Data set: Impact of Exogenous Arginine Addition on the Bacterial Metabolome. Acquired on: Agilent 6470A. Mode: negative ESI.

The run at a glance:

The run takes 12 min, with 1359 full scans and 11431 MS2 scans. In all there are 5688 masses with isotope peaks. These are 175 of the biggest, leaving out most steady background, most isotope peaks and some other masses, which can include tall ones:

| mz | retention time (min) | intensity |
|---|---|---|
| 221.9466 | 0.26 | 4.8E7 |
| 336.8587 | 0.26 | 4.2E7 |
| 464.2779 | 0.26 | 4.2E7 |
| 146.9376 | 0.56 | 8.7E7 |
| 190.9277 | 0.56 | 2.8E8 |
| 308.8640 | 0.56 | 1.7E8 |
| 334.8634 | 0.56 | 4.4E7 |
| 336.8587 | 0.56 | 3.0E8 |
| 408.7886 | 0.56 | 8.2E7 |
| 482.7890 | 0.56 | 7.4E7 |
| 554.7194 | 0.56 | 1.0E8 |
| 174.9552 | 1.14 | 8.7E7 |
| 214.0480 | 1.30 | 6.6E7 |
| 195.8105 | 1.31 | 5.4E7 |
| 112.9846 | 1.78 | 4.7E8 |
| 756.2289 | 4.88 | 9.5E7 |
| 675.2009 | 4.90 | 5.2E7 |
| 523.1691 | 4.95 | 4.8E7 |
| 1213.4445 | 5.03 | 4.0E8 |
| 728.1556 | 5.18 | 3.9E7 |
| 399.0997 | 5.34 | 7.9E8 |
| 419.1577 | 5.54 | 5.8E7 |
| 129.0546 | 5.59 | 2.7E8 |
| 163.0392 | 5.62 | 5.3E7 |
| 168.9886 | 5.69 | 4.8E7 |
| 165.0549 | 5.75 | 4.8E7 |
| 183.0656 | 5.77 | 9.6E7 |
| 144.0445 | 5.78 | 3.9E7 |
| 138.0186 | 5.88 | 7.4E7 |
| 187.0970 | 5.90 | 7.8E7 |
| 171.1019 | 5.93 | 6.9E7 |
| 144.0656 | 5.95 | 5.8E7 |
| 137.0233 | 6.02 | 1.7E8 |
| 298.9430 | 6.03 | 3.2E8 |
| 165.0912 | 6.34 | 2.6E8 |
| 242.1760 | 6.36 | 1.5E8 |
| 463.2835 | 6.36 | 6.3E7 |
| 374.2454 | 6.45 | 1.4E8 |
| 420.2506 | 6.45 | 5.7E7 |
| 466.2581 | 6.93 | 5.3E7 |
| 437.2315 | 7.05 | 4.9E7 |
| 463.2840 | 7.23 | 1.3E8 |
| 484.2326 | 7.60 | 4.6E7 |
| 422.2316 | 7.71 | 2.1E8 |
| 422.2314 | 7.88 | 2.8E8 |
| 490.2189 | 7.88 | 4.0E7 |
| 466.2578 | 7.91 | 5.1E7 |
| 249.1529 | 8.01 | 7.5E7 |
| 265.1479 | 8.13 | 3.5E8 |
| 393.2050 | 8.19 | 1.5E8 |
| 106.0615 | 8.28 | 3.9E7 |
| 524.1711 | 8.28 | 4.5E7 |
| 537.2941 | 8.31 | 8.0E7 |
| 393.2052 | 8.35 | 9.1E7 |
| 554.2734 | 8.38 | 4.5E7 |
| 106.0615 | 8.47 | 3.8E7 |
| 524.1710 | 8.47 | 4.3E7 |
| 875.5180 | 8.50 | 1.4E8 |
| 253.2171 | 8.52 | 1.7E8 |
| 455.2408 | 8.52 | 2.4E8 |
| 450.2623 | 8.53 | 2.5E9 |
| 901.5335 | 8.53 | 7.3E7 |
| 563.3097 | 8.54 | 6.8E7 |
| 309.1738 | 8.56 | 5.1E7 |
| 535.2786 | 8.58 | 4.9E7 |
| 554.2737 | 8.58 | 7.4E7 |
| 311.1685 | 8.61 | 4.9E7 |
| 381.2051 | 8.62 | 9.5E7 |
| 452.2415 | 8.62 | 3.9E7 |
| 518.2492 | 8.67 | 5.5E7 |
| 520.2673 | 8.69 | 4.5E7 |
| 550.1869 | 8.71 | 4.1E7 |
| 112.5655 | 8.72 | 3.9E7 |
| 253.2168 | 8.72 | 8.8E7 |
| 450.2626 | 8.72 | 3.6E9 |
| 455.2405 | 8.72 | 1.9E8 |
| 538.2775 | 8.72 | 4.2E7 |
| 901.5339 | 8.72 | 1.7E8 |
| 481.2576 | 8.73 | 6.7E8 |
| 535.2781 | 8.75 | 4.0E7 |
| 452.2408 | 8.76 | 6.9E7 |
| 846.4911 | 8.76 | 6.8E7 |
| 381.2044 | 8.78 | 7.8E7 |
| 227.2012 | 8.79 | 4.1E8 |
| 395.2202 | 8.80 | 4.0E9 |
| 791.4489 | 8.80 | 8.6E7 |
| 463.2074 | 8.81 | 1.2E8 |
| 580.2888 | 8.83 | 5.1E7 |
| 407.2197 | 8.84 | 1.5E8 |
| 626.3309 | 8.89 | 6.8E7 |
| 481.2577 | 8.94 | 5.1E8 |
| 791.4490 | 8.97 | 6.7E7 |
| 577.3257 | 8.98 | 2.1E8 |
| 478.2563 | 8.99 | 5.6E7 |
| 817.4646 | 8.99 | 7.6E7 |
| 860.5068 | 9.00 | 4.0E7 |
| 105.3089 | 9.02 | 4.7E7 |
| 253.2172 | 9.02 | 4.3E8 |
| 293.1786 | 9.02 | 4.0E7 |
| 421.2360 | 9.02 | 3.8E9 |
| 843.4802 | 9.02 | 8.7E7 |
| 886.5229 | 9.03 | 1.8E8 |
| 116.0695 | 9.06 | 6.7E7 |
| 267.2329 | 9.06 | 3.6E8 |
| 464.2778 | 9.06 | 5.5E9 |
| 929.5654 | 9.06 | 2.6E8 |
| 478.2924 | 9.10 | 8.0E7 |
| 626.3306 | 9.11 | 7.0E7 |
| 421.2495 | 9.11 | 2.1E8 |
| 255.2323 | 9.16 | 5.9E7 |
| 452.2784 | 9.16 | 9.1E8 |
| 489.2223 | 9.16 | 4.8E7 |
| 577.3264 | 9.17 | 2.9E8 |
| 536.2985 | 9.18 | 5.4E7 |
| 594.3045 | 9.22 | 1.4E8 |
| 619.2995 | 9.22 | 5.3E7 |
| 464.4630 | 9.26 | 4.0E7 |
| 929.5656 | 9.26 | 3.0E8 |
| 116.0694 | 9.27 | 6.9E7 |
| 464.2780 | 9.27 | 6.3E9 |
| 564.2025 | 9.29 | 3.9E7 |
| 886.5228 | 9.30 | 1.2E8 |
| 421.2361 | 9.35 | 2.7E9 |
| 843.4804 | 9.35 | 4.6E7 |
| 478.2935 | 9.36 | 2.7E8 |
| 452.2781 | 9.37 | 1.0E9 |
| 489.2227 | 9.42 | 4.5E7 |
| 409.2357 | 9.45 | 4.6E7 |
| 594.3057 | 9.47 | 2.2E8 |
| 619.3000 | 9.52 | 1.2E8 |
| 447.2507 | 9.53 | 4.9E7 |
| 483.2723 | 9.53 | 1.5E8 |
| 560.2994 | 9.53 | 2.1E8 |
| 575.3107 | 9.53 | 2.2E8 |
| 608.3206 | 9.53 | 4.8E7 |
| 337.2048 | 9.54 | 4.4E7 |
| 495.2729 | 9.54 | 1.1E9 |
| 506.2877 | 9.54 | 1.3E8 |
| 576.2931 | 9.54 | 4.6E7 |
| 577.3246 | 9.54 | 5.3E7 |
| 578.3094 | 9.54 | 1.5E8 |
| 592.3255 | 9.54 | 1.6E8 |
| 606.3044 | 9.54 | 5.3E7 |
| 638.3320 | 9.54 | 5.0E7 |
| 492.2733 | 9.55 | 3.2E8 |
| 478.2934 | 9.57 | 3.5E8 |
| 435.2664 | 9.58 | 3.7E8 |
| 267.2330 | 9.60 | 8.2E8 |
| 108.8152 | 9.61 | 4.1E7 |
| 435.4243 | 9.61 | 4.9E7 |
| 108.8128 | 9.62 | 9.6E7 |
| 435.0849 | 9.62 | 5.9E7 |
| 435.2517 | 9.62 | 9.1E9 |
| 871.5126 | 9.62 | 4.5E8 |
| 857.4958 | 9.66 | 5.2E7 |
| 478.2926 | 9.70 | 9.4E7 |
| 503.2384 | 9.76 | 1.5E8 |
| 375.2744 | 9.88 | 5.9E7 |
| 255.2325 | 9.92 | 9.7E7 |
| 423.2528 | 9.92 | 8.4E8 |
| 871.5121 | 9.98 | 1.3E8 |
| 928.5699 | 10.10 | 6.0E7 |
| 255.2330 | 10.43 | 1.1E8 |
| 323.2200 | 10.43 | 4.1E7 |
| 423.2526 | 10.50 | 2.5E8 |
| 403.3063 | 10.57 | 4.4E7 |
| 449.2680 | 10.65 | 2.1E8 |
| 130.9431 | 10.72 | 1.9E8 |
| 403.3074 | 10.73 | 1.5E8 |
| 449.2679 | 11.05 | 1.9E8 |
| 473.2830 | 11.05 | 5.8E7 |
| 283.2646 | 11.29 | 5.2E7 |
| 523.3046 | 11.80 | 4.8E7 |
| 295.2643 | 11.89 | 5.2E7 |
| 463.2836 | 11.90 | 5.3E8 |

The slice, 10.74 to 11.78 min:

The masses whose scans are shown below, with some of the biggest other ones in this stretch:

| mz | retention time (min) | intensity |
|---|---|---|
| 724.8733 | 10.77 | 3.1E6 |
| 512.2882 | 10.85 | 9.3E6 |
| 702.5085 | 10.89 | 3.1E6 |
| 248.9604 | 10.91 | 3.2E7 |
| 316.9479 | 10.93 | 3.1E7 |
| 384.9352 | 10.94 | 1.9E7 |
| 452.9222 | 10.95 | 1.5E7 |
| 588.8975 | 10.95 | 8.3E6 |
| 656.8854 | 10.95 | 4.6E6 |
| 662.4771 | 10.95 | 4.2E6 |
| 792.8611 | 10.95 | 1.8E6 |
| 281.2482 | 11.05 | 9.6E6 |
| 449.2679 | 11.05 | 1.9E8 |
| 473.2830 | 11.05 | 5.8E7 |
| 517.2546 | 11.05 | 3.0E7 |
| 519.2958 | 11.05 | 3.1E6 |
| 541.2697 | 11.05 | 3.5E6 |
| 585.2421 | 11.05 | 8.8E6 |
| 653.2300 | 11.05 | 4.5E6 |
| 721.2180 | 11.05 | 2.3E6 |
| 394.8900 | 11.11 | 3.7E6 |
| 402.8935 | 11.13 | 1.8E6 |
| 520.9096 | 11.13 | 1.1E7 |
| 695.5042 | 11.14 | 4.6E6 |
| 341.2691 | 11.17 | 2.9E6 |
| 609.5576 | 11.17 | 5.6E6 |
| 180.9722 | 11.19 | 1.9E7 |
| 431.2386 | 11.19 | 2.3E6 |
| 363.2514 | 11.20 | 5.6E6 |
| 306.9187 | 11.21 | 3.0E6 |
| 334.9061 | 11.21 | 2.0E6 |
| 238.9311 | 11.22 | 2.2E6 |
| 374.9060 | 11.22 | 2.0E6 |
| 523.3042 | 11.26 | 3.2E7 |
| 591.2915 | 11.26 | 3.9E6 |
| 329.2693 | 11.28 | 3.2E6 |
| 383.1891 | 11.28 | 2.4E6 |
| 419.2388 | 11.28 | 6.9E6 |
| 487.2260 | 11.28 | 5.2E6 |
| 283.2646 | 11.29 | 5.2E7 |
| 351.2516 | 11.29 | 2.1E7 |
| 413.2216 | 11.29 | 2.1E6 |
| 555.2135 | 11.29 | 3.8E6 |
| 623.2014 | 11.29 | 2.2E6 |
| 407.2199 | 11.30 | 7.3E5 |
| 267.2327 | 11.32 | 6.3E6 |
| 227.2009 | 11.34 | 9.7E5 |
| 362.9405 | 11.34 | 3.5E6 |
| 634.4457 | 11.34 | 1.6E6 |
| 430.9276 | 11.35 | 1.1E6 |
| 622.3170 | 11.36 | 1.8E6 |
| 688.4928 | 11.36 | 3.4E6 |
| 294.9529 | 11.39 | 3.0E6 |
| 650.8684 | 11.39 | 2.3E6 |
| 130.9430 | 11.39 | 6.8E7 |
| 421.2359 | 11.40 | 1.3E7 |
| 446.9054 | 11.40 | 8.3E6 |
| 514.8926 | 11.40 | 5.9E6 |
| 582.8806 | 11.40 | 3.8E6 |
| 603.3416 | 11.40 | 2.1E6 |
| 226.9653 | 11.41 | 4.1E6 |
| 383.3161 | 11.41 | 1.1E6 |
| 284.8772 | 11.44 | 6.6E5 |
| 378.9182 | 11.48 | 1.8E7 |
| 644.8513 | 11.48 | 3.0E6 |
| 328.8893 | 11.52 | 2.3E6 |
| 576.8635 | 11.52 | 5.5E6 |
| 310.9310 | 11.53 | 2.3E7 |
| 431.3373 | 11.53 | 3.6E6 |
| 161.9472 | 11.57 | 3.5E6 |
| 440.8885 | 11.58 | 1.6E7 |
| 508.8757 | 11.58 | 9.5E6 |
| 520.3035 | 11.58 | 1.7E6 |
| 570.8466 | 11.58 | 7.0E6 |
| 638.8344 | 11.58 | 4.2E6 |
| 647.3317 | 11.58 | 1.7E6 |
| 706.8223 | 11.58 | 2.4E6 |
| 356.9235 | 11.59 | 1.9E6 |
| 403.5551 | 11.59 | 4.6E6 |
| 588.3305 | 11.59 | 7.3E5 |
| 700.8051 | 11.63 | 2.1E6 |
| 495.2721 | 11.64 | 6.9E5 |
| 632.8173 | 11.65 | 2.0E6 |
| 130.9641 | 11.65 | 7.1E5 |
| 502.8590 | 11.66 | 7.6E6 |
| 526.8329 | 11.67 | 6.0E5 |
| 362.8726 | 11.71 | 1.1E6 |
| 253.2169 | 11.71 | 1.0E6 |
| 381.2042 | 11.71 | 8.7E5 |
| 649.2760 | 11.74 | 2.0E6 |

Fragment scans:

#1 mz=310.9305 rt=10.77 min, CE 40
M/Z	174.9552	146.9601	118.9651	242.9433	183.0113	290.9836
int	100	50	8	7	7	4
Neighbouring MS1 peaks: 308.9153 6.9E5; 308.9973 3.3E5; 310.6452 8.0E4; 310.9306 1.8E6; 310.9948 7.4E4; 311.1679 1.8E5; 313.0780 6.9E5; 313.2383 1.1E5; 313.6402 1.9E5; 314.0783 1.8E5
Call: Reads as inorganic or metal-containing ion.

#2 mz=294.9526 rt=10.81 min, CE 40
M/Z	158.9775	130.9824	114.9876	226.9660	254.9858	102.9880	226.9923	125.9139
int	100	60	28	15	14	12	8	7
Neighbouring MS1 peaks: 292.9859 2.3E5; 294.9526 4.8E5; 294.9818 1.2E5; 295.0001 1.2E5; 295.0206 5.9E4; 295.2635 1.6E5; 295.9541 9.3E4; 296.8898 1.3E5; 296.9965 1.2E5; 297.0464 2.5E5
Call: Reads as inorganic or metal-containing ion.

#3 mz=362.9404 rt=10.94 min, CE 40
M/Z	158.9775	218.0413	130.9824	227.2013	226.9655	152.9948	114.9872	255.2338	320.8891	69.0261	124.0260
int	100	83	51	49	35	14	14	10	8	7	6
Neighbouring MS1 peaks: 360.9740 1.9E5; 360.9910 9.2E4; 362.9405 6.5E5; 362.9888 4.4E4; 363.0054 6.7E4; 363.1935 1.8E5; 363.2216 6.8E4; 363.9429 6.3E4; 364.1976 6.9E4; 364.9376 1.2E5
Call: Reads as inorganic or metal-containing ion.

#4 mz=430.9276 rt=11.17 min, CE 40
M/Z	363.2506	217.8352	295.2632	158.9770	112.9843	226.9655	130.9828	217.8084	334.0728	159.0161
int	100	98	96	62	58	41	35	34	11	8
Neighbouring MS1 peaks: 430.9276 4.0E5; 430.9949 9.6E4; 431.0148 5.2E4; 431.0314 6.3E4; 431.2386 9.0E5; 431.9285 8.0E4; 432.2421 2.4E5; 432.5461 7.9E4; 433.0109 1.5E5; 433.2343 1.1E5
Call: Reads as inorganic or metal-containing ion. The spectrum may be mixed.

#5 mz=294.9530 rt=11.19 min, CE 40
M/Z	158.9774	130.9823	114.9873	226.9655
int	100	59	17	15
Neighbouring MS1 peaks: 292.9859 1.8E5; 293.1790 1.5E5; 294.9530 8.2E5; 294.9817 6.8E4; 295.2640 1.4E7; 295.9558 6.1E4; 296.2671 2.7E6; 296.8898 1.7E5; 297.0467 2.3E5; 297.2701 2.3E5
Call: Reads as inorganic or metal-containing ion. The spectrum may be mixed.

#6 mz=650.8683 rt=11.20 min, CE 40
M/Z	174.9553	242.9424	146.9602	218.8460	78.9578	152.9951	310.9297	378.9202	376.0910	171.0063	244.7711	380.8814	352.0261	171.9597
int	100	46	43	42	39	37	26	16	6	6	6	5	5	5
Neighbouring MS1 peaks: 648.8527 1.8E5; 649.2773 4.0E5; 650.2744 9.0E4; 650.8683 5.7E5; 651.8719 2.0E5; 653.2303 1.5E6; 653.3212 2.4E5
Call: Reads as inorganic or metal-containing ion.

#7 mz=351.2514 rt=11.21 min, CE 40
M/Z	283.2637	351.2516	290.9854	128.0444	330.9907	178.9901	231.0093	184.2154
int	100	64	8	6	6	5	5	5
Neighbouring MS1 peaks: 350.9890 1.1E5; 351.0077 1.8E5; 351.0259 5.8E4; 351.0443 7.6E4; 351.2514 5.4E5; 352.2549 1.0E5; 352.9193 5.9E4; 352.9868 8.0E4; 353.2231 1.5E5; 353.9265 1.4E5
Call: Ion formula probably C21H35O4-. A better scan would help confirm this.

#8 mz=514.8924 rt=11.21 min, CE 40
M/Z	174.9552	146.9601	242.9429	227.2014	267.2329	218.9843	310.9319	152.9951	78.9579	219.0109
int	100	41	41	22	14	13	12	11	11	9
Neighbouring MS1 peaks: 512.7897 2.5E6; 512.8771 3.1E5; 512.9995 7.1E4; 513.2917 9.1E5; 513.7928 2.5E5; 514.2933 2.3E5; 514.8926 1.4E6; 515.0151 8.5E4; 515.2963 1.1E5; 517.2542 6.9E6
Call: Reads as inorganic or metal-containing ion.

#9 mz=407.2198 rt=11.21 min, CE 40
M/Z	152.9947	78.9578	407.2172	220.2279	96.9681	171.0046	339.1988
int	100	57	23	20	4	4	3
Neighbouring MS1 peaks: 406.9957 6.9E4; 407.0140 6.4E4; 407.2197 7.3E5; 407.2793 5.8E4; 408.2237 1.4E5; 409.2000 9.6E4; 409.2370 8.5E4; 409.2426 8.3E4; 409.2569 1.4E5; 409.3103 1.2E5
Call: [M-H]- of LPA 16:1, C19H37O7P.
Assigned peaks: 78.9578 O3P- | 152.9947 C3H6O5P- | 407.2172 C19H36O7P- (precursor)

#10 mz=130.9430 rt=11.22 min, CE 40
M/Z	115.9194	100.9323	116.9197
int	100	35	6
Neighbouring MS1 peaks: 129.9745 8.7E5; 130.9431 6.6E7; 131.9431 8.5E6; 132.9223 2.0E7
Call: Reads as inorganic or metal-containing ion.

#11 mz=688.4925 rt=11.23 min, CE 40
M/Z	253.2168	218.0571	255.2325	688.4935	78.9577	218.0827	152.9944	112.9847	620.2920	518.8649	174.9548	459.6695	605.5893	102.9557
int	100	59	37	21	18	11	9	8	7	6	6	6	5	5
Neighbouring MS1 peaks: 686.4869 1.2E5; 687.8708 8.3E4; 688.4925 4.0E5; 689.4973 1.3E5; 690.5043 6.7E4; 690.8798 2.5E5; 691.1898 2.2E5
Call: [M-H]- of PE 32:1, C37H72NO8P.
Assigned peaks: 78.9577 O3P- | 152.9944 C3H6O5P- | 218.0571 C8H13NO4P- | 253.2168 C16H29O2- | 255.2325 C16H31O2- | 688.4935 C37H71NO8P- (precursor)

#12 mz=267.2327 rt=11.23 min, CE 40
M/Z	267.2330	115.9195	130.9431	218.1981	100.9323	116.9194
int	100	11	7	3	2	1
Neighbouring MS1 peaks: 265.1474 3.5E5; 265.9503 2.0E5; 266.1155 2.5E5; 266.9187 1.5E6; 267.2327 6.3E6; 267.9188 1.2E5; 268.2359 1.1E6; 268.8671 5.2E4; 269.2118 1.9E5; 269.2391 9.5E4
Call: Ion formula probably C17H31O2-. Possibly formed in the source.

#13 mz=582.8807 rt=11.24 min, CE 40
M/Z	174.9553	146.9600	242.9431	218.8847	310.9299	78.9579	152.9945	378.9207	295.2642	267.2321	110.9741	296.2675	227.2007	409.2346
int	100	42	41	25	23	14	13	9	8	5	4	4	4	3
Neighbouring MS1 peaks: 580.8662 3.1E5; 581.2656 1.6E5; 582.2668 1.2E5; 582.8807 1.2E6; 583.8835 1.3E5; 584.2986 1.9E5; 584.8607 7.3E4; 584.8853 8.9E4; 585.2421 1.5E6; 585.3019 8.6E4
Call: Reads as inorganic or metal-containing ion.

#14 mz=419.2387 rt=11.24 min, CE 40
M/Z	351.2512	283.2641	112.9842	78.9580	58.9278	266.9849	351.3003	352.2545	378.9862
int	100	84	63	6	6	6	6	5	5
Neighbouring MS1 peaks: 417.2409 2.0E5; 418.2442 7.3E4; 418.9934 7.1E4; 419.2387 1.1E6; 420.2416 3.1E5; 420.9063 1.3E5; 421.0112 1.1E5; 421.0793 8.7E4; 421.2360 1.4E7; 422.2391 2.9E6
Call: Ion formula probably C22H36NaO6-. Another ion of the same compound would help confirm this.
Assigned peaks: 112.9842 C2H2NaO4- | 283.2641 C18H35O2-

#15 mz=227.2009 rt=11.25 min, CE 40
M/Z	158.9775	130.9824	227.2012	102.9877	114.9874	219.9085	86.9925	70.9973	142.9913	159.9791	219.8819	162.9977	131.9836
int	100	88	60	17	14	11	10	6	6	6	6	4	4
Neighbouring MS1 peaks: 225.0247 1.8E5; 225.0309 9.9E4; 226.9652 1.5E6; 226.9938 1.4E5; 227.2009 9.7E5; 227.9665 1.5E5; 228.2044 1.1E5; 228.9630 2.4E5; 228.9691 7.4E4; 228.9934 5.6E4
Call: Ion formula C14H27O2-; adduct and structure open. Possibly formed in the source. Much of the strong signal is not assigned to this ion. The spectrum may be mixed.

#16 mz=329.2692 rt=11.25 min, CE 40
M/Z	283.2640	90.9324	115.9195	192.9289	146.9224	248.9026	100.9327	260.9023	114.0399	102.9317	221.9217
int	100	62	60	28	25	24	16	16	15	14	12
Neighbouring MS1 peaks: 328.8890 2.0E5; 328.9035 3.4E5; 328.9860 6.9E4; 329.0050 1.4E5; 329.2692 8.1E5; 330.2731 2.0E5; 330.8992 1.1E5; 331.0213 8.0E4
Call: Ion formula C19H37O4-; adduct and structure open. Much of the strong signal is not assigned to this ion.

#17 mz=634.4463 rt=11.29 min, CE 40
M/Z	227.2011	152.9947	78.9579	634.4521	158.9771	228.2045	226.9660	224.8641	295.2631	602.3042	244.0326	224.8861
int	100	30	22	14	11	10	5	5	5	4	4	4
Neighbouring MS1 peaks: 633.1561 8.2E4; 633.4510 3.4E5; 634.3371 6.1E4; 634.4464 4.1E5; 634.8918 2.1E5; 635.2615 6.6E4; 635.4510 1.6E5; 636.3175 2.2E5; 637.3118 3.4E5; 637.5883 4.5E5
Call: Tentatively the lipid PE 28:0 (C33H66NO8P, [M-H]-).
Assigned peaks: 78.9579 O3P- | 152.9947 C3H6O5P- | 227.2011 C14H27O2- | 295.2631 C19H35O2-

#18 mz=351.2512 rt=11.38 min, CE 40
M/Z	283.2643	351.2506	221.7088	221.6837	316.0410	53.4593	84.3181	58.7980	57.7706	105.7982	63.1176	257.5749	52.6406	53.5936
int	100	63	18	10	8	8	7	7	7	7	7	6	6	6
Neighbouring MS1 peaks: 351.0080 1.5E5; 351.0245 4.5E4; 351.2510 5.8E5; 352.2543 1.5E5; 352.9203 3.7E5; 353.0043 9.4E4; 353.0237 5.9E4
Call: Ion formula probably C21H35O4-. A better scan would help confirm this.

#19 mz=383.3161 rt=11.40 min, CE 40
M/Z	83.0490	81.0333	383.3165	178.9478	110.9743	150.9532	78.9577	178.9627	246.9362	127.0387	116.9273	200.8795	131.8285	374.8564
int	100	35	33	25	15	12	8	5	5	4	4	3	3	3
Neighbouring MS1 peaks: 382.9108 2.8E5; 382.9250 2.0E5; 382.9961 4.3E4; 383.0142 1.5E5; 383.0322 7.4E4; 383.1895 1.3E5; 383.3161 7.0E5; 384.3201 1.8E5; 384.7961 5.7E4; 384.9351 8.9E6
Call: Ion formula probably C23H43O4-. The spectrum may be mixed.
Assigned peaks: 81.0333 C5H5O- | 83.0490 C5H7O- | 127.0387 C6H7O3- | 383.3165 C23H43O4- (precursor)

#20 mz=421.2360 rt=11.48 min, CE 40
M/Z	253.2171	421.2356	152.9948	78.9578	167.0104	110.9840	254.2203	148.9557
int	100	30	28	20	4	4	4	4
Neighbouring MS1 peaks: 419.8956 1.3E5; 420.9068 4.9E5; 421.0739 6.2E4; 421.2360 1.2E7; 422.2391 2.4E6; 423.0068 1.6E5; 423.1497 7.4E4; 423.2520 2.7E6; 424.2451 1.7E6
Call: Ion formula C20H38O7P-; adduct and structure open. Likely class: Glycerophospholipids.
Assigned peaks: 78.9578 O3P- | 110.9840 CH4O4P- | 152.9948 C3H6O5P- | 167.0104 C4H8O5P- | 253.2171 C16H29O2- | 421.2356 C20H38O7P- (precursor)

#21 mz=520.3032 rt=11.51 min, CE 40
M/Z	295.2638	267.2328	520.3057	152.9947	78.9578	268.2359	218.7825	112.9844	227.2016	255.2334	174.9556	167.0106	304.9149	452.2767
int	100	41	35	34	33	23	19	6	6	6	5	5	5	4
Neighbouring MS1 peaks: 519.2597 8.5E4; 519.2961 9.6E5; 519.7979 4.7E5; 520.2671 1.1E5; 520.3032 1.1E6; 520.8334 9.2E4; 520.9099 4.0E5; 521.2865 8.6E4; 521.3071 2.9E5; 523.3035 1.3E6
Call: Ion formula probably C25H47NO8P-.
Assigned peaks: 78.9578 O3P- | 152.9947 C3H6O5P- | 167.0106 C4H8O5P- | 227.2016 C14H27O2- | 267.2328 C17H31O2- | 295.2638 C19H35O2- | 520.3057 C25H47NO8P- (precursor)

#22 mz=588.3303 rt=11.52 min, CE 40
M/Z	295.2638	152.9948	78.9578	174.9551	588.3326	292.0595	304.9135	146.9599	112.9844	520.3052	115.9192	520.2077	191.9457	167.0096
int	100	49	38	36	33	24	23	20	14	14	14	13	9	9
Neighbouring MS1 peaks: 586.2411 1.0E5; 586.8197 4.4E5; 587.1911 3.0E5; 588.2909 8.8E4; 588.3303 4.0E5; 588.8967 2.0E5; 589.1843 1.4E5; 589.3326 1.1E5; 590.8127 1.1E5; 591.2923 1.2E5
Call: Ion formula probably C29H51NO9P-.
Assigned peaks: 78.9578 O3P- | 152.9948 C3H6O5P- | 167.0096 C4H8O5P- | 295.2638 C19H35O2- | 588.3326 C29H51NO9P- (precursor)

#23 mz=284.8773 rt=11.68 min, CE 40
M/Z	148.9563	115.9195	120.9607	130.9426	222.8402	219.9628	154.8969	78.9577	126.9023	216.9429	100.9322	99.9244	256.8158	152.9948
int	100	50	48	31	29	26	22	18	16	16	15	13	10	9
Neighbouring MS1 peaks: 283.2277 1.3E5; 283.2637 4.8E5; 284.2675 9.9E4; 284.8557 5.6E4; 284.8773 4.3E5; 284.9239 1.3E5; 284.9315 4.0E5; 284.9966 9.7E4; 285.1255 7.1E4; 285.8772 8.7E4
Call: Reads as inorganic or metal-containing ion. The spectrum may be mixed.

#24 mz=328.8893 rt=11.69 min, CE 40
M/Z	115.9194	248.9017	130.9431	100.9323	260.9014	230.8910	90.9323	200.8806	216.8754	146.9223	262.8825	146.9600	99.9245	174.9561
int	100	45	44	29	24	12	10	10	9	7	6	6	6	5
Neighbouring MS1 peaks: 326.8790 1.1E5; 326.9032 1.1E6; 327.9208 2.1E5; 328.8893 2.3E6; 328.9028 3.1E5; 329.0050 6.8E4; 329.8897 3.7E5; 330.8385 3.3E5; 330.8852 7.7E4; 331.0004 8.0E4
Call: Reads as inorganic or metal-containing ion.

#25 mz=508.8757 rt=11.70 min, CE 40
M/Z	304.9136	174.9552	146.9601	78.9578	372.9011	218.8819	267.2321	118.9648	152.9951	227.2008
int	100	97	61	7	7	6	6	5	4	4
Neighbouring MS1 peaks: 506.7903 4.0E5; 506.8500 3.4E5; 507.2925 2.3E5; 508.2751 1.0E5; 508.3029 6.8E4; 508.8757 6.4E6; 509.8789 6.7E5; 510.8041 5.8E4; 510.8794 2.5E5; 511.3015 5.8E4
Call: Reads as inorganic or metal-containing ion.

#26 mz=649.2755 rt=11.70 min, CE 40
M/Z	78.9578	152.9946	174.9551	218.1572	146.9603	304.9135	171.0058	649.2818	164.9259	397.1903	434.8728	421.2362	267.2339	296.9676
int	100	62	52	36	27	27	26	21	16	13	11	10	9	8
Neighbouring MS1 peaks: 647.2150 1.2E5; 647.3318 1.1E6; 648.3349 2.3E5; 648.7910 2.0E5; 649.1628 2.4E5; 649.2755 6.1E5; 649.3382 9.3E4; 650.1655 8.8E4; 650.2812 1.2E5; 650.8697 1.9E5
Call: Ion formula probably C26H51O14P2-.
Assigned peaks: 78.9578 O3P- | 152.9946 C3H6O5P- | 171.0058 C3H8O6P- | 174.9551 CH5O6P2- | 397.1903 C17H35O6P2-

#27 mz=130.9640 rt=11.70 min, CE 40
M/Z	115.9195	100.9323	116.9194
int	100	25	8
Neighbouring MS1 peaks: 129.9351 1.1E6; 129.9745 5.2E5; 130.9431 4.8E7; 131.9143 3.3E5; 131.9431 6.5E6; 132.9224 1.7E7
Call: Reads as inorganic or metal-containing ion. The spectrum may be mixed.

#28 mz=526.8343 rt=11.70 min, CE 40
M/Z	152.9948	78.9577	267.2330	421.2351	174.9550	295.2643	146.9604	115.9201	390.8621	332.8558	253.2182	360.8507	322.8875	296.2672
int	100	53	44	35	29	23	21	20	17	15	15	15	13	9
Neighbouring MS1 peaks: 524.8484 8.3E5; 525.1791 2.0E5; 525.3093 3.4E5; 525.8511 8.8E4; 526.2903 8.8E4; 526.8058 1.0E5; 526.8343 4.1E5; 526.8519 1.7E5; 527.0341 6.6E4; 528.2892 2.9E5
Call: Reads as inorganic or metal-containing ion. The spectrum may be mixed.

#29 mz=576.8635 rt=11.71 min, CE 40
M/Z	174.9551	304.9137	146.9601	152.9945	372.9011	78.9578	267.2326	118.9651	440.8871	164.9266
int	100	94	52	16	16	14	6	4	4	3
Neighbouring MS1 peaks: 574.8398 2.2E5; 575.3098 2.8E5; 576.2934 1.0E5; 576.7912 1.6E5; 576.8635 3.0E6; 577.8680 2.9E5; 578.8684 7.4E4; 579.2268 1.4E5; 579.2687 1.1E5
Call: Reads as inorganic or metal-containing ion.

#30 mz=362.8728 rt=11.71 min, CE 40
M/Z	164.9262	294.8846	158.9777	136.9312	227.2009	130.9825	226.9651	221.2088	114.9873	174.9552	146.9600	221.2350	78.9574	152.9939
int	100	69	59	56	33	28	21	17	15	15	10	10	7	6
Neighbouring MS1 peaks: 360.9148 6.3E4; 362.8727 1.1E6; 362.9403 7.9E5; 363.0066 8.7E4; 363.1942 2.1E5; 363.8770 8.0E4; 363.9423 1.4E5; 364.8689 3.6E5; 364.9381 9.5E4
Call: Reads as inorganic or metal-containing ion.

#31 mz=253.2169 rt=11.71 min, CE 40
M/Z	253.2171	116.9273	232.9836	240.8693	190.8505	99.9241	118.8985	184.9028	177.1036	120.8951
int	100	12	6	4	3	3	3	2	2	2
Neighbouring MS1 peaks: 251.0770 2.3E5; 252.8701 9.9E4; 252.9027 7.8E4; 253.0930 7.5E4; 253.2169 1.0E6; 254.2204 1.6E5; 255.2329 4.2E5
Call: Ion formula C16H29O2-; adduct and structure open. Possibly formed in the source.

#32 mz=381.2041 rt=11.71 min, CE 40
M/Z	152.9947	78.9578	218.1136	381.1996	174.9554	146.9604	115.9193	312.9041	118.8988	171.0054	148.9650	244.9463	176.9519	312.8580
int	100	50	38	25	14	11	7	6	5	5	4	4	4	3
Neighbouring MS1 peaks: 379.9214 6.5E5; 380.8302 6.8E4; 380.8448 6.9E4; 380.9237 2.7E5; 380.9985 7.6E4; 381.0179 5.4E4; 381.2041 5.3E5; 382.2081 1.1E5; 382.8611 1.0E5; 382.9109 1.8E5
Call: Likely the lipid LPA 14:0 (C17H35O7P, [M-H]-). The spectrum may be mixed.
Assigned peaks: 78.9578 O3P- | 152.9947 C3H6O5P- | 171.0054 C3H8O6P- | 381.1996 C17H34O7P- (precursor)

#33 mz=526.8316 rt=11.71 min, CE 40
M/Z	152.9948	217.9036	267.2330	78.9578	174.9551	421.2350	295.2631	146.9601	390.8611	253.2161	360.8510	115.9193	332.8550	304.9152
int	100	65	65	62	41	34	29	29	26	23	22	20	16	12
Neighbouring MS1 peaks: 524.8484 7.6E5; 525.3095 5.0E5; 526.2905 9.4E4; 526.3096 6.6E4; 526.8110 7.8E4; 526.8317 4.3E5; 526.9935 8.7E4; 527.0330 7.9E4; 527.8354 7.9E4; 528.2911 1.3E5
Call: Reads as inorganic or metal-containing ion.

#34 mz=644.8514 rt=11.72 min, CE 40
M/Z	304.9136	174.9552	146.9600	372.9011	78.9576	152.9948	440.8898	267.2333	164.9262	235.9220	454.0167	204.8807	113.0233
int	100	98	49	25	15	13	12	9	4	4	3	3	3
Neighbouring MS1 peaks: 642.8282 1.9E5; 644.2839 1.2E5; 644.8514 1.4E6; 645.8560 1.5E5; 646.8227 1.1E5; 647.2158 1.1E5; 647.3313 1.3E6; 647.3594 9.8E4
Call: Reads as inorganic or metal-containing ion.

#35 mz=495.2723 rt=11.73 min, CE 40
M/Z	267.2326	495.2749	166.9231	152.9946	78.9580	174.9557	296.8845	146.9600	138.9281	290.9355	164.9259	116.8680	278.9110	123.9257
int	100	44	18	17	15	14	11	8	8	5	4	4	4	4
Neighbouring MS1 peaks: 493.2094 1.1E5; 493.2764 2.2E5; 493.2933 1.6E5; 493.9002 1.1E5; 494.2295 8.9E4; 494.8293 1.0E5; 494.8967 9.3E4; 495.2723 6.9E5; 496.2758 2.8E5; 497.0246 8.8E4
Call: Ion formula C23H44O9P-; adduct and structure open. Likely class: Glycerophospholipids.
Assigned peaks: 78.9580 O3P- | 152.9946 C3H6O5P- | 267.2326 C17H31O2- | 495.2749 C23H44O9P- (precursor)

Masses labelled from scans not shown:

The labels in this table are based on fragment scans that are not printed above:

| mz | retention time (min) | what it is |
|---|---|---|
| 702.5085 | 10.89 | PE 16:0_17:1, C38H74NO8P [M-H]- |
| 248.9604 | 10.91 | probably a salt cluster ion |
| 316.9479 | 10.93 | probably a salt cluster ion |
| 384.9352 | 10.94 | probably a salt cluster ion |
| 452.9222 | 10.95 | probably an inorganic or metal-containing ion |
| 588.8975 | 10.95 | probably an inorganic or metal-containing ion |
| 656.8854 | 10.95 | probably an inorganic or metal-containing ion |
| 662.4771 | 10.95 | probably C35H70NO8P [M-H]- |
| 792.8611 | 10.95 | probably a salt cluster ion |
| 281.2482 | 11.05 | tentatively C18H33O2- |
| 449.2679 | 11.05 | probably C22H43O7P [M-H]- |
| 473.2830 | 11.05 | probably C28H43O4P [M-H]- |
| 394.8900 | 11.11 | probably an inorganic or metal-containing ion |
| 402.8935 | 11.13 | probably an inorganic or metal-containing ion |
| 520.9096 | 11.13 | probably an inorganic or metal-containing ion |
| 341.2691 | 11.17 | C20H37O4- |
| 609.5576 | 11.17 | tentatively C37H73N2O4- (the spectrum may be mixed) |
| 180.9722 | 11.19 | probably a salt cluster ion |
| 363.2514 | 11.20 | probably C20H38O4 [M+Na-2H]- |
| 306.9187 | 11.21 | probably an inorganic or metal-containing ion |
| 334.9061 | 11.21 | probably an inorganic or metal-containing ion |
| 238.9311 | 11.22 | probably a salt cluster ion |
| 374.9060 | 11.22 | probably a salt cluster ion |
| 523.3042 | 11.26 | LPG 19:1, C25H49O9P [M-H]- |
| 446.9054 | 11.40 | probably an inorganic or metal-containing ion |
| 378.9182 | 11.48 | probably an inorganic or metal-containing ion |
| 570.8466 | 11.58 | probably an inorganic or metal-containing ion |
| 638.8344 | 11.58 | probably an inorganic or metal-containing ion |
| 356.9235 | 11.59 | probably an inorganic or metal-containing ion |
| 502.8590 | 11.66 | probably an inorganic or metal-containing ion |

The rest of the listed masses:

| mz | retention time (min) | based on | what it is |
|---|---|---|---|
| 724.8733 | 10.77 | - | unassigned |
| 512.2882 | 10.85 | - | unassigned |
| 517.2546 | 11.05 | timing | probably [M-H+HCOONa]- of the molecule that gives 449.2679 (C22H43O7P) |
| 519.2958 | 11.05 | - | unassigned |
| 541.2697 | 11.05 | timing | probably [M-H+HCOONa]- of the molecule that gives 473.2830 (C28H43O4P) |
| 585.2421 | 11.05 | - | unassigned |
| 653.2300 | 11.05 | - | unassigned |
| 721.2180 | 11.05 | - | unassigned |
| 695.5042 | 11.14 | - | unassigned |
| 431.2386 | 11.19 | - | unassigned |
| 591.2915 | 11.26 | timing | probably [M-H+HCOONa]- of the molecule that gives 523.3042 (LPG 19:1) |
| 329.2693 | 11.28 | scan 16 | probably C19H37O4- (the spectrum may be mixed) |
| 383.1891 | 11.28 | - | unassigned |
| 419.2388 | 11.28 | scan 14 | tentatively C22H36NaO6- |
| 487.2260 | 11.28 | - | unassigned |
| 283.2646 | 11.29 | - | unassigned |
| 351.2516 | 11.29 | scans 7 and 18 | tentatively C21H35O4- |
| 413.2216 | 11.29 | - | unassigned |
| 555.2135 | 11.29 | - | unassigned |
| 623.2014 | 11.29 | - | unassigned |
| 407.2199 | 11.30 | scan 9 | LPA 16:1, C19H37O7P [M-H]- |
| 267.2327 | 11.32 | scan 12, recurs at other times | tentatively C17H31O2- (perhaps background, or a peak's tail) |
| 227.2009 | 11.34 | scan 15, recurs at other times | probably C14H27O2- (the spectrum may be mixed) (perhaps background, or a peak's tail) |
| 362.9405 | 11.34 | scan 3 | probably an inorganic or metal-containing ion |
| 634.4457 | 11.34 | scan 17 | tentatively PE 28:0, C33H66NO8P [M-H]- |
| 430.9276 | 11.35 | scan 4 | probably an inorganic or metal-containing ion |
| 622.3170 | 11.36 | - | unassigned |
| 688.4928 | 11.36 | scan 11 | PE 32:1, C37H72NO8P [M-H]- |
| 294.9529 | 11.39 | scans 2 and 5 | probably an inorganic or metal-containing ion |
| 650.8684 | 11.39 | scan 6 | probably an inorganic or metal-containing ion |
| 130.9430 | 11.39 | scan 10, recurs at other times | probably an inorganic or metal-containing ion (perhaps background, or a peak's tail) |
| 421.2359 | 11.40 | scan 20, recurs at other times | C20H38O7P- (perhaps background, or a peak's tail) |
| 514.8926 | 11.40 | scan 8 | probably an inorganic or metal-containing ion |
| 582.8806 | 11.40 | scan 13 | probably an inorganic or metal-containing ion |
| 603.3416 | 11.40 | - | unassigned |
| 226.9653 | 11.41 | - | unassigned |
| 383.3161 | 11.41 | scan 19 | tentatively C23H43O4- (the spectrum may be mixed) |
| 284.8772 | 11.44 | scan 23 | probably an inorganic or metal-containing ion |
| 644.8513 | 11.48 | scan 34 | probably an inorganic or metal-containing ion |
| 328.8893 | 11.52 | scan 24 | probably an inorganic or metal-containing ion |
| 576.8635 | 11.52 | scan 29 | probably an inorganic or metal-containing ion |
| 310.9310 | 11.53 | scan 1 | probably an inorganic or metal-containing ion |
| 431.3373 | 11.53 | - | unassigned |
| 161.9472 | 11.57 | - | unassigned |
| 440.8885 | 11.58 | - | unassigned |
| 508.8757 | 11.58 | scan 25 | probably an inorganic or metal-containing ion |
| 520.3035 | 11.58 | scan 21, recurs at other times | tentatively C25H47NO8P- (perhaps background, or a peak's tail) |
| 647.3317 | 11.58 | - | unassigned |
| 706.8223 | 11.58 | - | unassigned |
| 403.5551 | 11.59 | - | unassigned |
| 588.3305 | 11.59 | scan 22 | tentatively C29H51NO9P- |
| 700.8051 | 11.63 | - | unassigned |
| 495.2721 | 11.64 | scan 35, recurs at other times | C23H44O9P- (perhaps background, or a peak's tail) |
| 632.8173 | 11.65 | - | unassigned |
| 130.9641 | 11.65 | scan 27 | probably an inorganic or metal-containing ion |
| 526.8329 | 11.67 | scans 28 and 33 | probably an inorganic or metal-containing ion |
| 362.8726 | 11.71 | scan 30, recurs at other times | probably an inorganic or metal-containing ion (perhaps background, or a peak's tail) |
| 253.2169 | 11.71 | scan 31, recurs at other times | probably C16H29O2- (perhaps background, or a peak's tail) |
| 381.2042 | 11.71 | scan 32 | likely LPA 14:0, C17H35O7P [M-H]- (the spectrum may be mixed) |
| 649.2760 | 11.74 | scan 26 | tentatively C26H51O14P2- |

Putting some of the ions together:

- At 11.05 min, 2 masses probably come from one molecule, C22H43O7P: 449.2679 [M-H]- and 517.2546 [M-H+HCOONa]-.
- At 11.05 min, 2 masses probably come from one molecule, C28H43O4P: 473.2830 [M-H]- and 541.2697 [M-H+HCOONa]-.
- At 11.26 min, 2 masses probably come from one molecule, LPG 19:1 (C25H49O9P): 523.3042 [M-H]- and 591.2915 [M-H+HCOONa]-.